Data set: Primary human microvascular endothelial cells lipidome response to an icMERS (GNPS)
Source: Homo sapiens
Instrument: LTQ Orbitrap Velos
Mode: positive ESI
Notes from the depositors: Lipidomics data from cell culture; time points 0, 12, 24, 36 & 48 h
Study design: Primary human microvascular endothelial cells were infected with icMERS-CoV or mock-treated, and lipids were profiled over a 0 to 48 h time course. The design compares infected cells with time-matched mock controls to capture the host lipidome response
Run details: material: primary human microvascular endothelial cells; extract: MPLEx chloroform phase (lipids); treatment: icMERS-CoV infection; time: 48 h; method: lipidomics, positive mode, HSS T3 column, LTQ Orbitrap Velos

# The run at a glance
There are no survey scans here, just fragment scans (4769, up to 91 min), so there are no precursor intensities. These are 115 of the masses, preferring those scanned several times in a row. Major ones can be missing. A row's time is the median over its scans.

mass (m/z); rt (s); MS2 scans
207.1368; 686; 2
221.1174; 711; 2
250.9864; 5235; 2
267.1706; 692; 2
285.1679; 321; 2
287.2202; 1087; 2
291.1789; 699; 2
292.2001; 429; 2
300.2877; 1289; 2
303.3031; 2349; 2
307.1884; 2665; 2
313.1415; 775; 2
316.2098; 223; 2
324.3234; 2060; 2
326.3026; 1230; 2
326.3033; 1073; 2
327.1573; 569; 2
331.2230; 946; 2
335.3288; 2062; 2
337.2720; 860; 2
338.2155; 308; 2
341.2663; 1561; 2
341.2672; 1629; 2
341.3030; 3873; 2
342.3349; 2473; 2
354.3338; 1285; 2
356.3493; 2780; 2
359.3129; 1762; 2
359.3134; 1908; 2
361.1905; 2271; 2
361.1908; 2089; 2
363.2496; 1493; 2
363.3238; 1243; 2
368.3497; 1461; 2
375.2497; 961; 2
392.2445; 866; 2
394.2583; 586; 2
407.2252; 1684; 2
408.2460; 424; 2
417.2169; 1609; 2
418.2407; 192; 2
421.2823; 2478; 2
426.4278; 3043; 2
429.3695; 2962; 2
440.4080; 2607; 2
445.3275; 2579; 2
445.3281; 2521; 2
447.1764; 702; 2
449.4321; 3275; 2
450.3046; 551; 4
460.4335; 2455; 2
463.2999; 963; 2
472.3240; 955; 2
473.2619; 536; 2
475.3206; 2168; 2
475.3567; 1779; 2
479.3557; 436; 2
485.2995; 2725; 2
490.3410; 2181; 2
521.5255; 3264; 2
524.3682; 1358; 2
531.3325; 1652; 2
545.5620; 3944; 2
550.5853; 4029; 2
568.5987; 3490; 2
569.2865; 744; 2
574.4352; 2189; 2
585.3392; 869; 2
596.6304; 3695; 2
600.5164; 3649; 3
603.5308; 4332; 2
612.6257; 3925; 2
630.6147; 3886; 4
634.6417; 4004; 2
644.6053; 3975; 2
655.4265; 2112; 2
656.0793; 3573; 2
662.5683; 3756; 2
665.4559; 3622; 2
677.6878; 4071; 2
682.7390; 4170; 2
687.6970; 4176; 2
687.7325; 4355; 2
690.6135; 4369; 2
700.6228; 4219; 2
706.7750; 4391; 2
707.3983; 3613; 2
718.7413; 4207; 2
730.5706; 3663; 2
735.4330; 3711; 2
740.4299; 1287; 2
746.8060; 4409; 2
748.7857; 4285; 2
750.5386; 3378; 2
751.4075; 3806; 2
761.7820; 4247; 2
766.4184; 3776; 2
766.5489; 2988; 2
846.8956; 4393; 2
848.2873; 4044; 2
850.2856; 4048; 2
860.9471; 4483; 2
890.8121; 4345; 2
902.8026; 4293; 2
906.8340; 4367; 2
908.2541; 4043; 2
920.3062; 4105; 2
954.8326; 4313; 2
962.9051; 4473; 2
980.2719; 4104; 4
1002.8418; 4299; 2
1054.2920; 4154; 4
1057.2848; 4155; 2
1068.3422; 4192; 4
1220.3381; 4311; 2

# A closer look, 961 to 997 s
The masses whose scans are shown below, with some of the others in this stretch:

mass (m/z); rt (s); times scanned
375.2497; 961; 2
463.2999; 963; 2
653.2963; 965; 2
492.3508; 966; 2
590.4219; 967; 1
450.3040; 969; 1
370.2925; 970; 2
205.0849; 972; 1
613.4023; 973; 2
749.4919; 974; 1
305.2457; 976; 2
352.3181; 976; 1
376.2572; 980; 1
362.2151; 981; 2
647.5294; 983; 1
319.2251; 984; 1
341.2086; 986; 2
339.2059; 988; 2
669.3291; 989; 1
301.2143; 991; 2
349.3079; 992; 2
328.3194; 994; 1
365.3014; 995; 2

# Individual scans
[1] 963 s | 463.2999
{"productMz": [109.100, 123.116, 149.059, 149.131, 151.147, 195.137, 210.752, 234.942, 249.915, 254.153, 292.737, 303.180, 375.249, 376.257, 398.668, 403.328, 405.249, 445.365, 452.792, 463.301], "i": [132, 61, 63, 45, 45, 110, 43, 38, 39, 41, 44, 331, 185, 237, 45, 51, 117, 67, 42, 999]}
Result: C25H44NaO6+; most likely C25H44O6 as [M+Na]+. No structure assigned. This ion alone may not settle the call.
Peak formulas, by exact mass:
  109.100 C8H13+
  123.116 C9H15+
  149.059 C9H9O2+
  149.131 C11H17+
  151.147 C11H19+
  195.137 C12H19O2+
  303.180 C15H27O6+ (loss of C10H17Na)
  375.249 C21H36NaO4+ (loss of C4H8O2)
  463.301 C25H44NaO6+ precursor

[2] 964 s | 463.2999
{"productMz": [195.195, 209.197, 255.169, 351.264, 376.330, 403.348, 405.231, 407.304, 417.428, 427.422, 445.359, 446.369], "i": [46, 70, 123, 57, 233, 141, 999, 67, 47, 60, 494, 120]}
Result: Ion formula C25H44NaO6+; adduct and structure open. This ion alone may not settle the call. Much of the strong signal is not assigned to this ion.

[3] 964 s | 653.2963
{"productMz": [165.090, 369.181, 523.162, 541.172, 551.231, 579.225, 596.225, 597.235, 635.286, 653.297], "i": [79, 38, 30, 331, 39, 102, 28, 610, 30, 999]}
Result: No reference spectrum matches. Ranked ion formulas (unconfirmed): C33H51O9P2+, score 0.56. If right, neutral C33H50O9P2, [M+H]+. Under C33H51O9P2+: assigned ions: 635.286 C33H49O8P2+, 597.235 C29H43O9P2+, 579.225 C29H41O8P2+, 551.231 C28H41O7P2+, 541.172 C25H35O9P2+, 523.162 C25H33O8P2+, 369.181 C19H30O5P+, 165.090 C10H13O2+. Mass differences fit C4H8 to 597.235.

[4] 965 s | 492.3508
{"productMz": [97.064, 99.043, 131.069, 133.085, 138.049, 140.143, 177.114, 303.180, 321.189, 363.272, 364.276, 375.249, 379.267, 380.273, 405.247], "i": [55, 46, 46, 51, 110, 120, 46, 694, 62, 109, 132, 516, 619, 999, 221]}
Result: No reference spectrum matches. No confident formula. Low-mass fragments fit 140.143 C9H18N+, 97.064 C6H9O+.

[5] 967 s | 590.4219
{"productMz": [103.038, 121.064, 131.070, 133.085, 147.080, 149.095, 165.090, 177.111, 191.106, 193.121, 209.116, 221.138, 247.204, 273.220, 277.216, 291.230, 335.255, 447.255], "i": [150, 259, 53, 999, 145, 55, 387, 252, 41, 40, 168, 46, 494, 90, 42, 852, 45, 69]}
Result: [M+NH4]+ of C31H56O9; a weak lead is CCCCCCCCCc1ccc(OCCOCCOCCOCCOCCOCCOCCOCCO)cc1 or something close to it.
Peak formulas, by exact mass:
  103.038 C4H7O3+
  121.064 C8H9O+
  131.070 C6H11O3+
  147.080 C10H11O+
  149.095 C10H13O+
  165.090 C10H13O2+
  191.106 C12H15O2+
  193.121 C12H17O2+
  209.116 C12H17O3+
  247.204 C17H27O+
  273.220 C19H29O+
  277.216 C18H29O2+
  291.230 C19H31O2+
  447.255 C22H39O9+ (loss of C9H21N)
Structure candidates for C31H56O9 [M+NH4]+, most likely first:
  0.20 CCCCCCCCCc1ccc(OCCOCCOCCOCCOCCOCCOCCOCCO)cc1
  0.11 CCCCCCC(C)(C)c1ccc(OCCOCCOCCOCCOCCOCCOCCOCCO)cc1
  0.69 other

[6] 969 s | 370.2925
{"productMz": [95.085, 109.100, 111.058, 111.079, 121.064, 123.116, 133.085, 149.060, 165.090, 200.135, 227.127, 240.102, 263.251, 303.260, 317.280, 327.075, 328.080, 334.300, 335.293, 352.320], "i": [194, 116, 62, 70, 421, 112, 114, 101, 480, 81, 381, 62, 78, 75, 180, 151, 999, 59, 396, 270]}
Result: Best ion formula, uncertain: C21H40NO4+. This spectrum alone may not be enough to confirm it.

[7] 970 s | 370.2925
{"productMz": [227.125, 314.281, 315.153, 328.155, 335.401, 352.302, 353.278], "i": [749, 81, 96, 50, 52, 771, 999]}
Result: Best ion formula, uncertain: C21H40NO4+. Much of the strong signal is not assigned to this ion.

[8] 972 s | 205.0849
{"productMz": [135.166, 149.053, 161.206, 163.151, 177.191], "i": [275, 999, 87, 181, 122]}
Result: Best ion formula, uncertain: C12H13O3+. A better scan would help confirm this. Much of the strong signal is not assigned to this ion.

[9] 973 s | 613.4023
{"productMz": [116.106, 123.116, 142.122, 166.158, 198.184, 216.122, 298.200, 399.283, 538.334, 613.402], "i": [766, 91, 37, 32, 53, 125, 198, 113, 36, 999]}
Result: C32H57N2O9+; most likely C32H56N2O9 as [M+H]+. No structure assigned.
Peak formulas, by exact mass:
  116.106 C6H14NO+
  123.116 C9H15+
  142.122 C8H16NO+
  166.158 C11H20N+
  198.184 C12H24NO+
  216.122 C10H18NO4+
  298.200 C16H28NO4+
  399.283 C21H39N2O5+
  538.334 C29H48NO8+ (loss of C3H9NO)
  613.402 C32H57N2O9+ precursor

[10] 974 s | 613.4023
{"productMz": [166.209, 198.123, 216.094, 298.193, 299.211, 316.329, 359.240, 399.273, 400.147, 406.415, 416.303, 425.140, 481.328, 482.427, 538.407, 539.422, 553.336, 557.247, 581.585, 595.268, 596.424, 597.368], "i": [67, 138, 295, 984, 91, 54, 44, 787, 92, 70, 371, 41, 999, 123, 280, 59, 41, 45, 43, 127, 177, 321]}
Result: C32H57N2O9+; most likely C32H56N2O9 as [M+H]+. No structure assigned. A better scan would help confirm this.
Peak formulas, by exact mass:
  299.211 C19H27N2O+
  359.240 C19H35O6+
  399.273 C22H39O6+
  416.303 C25H40N2O3+•
  481.328 C31H45O4+
  538.407 C31H56NO6+ (loss of CHNO3)
  553.336 C30H49O9+ (loss of C2H8N2)

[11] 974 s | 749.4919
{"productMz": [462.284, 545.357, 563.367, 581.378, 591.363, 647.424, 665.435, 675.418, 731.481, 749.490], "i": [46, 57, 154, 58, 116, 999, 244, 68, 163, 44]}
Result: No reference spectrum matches. Ranked ion formulas (unconfirmed): C44H70NaO8+, score 0.72; C41H69N2O10+, score 0.20. If right, neutral C44H70O8, [M+Na]+. Under C44H70NaO8+: fragments: 731.481 C44H68NaO7+, 675.418 C40H60NaO7+, 647.424 C39H60NaO6+, 591.363 C35H52NaO6+, 581.378 C34H54NaO6+, 563.367 C34H52NaO5+, 545.357 C34H50NaO4+. Mass differences fit H2O to 731.481.

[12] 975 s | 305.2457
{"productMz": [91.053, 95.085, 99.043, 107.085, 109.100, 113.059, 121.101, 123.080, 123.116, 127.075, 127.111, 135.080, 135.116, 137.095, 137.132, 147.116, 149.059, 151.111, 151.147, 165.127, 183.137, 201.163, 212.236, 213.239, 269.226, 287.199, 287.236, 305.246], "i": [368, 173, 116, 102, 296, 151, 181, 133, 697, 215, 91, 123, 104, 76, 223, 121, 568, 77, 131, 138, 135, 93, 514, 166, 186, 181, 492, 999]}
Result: C20H33O2+; most likely C20H32O2 as [M+H]+. No structure assigned.
Peak formulas, by exact mass:
  91.053 C7H7+
  95.085 C7H11+
  99.043 C5H7O2+
  107.085 C8H11+ (loss of C12H22O2)
  109.100 C8H13+ (loss of C12H20O2)
  113.059 C6H9O2+ (loss of C14H24)
  121.101 C9H13+ (loss of C11H20O2)
  123.080 C8H11O+ (loss of C12H22O)
  123.116 C9H15+ (loss of C11H18O2)
  127.075 C7H11O2+ (loss of C13H22)
  127.111 C8H15O+ (loss of C12H18O)
  135.080 C9H11O+ (loss of C11H22O)
  135.116 C10H15+ (loss of C10H18O2)
  137.095 C9H13O+ (loss of C11H20O)
  137.132 C10H17+ (loss of C10H16O2)
  147.116 C11H15+ (loss of C9H18O2)
  149.059 C9H9O2+ (loss of C11H24)
  151.111 C10H15O+ (loss of C10H18O)
  151.147 C11H19+ (loss of C9H14O2)
  165.127 C11H17O+ (loss of C9H16O)
  183.137 C11H19O2+ (loss of C9H14)
  201.163 C15H21+ (loss of C5H12O2)
  269.226 C20H29+ (loss of 2 H2O)
  287.236 C20H31O+ (loss of H2O)
  305.246 C20H33O2+ precursor

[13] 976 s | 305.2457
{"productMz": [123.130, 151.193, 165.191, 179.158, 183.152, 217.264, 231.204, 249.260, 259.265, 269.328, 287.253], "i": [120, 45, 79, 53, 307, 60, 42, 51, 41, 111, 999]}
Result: Best ion formula, uncertain: C20H33O2+. Much of the strong signal is not assigned to this ion.

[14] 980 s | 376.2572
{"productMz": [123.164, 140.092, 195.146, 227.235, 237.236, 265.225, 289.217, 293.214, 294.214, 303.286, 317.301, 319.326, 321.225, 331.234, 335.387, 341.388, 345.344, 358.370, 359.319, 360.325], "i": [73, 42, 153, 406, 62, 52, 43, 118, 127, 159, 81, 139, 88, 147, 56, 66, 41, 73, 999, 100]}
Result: Ion formula C21H34N3O3+; adduct and structure open. A better scan would help confirm this.

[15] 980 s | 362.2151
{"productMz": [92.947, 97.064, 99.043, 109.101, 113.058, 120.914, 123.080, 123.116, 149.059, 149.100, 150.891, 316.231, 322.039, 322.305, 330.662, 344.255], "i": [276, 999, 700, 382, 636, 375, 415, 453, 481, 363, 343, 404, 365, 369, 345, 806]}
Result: Best ion formula, uncertain: C17H32NO7+.
Peak formulas, by exact mass:
  97.064 C6H9O+
  99.043 C5H7O2+
  109.101 C8H13+
  113.058 C6H9O2+
  123.080 C8H11O+
  123.116 C9H15+
  149.059 C9H9O2+
Structure candidates for C17H28O7 [M+NH4]+, most likely first:
  0.16 Monic acid A, CC(=CC(=O)O)CC1OCC(CC2OC2C(C)C(C)O)C(O)C1O
  0.09 [6-oxo-6-(2-prop-2-enoyloxyethoxy)hexyl] 6-hydroxyhexanoate, C=CC(=O)OCCOC(=O)CCCCCOC(=O)CCCCCO
  0.75 other

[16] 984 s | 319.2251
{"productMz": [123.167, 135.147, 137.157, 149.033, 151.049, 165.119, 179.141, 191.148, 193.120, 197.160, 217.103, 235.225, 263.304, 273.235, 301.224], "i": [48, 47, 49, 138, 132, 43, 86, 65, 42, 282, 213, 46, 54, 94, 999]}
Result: Best ion formula, uncertain: C20H31O3+. A better scan would help confirm this. Much of the strong signal is not assigned to this ion.

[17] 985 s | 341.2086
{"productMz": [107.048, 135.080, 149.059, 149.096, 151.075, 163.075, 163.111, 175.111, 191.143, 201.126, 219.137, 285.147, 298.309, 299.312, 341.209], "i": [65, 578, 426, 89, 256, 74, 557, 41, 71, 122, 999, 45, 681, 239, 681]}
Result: C22H29O3+; most likely C22H28O3 as [M+H]+. No structure assigned.
Peak formulas, by exact mass:
  107.048 C7H7O+
  135.080 C9H11O+
  149.059 C9H9O2+ (loss of C13H20O)
  149.096 C10H13O+ (loss of C12H16O2)
  151.075 C9H11O2+ (loss of C13H18O)
  163.075 C10H11O2+ (loss of C12H18O)
  163.111 C11H15O+ (loss of C11H14O2)
  175.111 C12H15O+ (loss of C10H14O2)
  191.143 C13H19O+ (loss of C9H10O2)
  201.126 C14H17O+ (loss of C8H12O2)
  219.137 C14H19O2+ (loss of C8H10O)
  285.147 C18H21O3+ (loss of C4H8)
  341.209 C22H29O3+ precursor

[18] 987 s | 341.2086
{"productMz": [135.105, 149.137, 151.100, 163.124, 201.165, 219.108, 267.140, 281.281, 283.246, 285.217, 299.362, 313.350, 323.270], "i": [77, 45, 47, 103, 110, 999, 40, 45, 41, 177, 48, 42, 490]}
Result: Ion formula C22H29O3+; adduct and structure open. A better scan would help confirm this. Much of the strong signal is not assigned to this ion.

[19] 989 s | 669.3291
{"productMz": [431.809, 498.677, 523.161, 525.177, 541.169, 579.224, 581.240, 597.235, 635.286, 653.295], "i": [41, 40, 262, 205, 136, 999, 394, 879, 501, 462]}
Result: Level 4: C36H41FN8O4 | [M+H]+.
Peak formulas, by exact mass:
  523.161 C29H22FN5O4+•
  525.177 C27H22FN8O3+ (loss of C9H20O)
  541.169 C27H22FN8O4+ (loss of C9H20)
  579.224 C33H30FN5O4+•
  581.240 C31H30FN8O3+ (loss of C5H12O)
  597.235 C31H30FN8O4+ (loss of C5H12)
  635.286 C35H36FN8O3+
  653.295 C35H38FN8O4+ (loss of CH4)

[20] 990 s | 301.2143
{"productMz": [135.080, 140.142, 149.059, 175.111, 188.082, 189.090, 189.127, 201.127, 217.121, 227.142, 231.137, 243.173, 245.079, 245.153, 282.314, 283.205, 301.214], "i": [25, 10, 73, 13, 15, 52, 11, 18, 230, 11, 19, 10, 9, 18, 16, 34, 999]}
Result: Ion formula C20H29O2+; adduct and structure open.
Peak formulas, by exact mass:
  135.080 C9H11O+ (loss of C11H18O)
  149.059 C9H9O2+ (loss of C11H20)
  175.111 C12H15O+ (loss of C8H14O)
  189.090 C12H13O2+ (loss of C8H16)
  189.127 C13H17O+ (loss of C7H12O)
  201.127 C14H17O+ (loss of C6H12O)
  217.121 C14H17O2+ (loss of C6H12)
  227.142 C16H19O+ (loss of C4H10O)
  231.137 C15H19O2+ (loss of C5H10)
  243.173 C17H23O+ (loss of C3H6O)
  245.153 C16H21O2+ (loss of C4H8)
  283.205 C20H27O+ (loss of H2O)
  301.214 C20H29O2+ precursor

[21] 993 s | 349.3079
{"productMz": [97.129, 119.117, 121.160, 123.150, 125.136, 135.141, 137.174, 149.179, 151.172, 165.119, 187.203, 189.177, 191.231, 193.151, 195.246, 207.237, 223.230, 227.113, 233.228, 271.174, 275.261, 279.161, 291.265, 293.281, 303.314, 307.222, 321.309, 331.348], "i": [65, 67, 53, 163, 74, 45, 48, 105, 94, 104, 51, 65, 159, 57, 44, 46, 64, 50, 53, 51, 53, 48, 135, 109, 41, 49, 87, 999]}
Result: Ion formula C23H41O2+; adduct and structure open. A better scan would help confirm this. Much of the strong signal is not assigned to this ion.

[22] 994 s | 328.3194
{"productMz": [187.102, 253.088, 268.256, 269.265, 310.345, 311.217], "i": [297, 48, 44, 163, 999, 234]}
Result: Best ion formula, uncertain: C20H42NO2+. Much of the strong signal is not assigned to this ion.

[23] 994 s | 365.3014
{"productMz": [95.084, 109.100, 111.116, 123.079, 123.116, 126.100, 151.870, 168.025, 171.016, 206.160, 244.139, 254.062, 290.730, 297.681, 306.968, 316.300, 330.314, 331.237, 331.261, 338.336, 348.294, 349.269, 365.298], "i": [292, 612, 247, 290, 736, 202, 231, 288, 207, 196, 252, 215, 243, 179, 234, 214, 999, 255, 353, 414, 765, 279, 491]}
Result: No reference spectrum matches. No confident formula. Low-mass fragments fit 123.116 C9H15+, 109.100 C8H13+, 95.084 C7H11+.

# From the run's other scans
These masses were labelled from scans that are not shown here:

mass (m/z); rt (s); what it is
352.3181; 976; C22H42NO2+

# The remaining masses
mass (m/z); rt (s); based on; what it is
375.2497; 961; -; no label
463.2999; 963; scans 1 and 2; probably C25H44O6 [M+Na]+
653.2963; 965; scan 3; no label
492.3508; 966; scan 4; no label
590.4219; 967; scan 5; tentatively CCCCCCCCCc1ccc(OCCOCCOCCOCCOCCOCCOCCOCCO)cc1 or an isomer, C31H56O9 [M+NH4]+, usually a lab contaminant
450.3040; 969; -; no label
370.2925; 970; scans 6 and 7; tentatively C21H40NO4+
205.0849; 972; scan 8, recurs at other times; tentatively C12H13O3+ (the spectrum may be mixed) (perhaps background, or a peak's tail)
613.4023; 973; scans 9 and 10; probably C32H56N2O9 [M+H]+
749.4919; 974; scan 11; no label
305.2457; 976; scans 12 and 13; probably C20H32O2 [M+H]+
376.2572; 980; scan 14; probably C21H34N3O3+
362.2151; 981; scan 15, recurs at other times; tentatively C17H32NO7+ (perhaps background, or a peak's tail)
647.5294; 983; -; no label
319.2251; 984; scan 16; tentatively C20H31O3+ (the spectrum may be mixed)
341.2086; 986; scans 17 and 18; probably C22H28O3 [M+H]+
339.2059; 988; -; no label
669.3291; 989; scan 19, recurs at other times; probably C36H41FN8O4 [M+H]+ (perhaps background, or a peak's tail)
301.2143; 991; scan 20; C20H29O2+
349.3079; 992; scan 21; probably C23H41O2+ (the spectrum may be mixed)
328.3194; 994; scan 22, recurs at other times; tentatively C20H42NO2+ (the spectrum may be mixed) (perhaps background, or a peak's tail)
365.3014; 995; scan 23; no label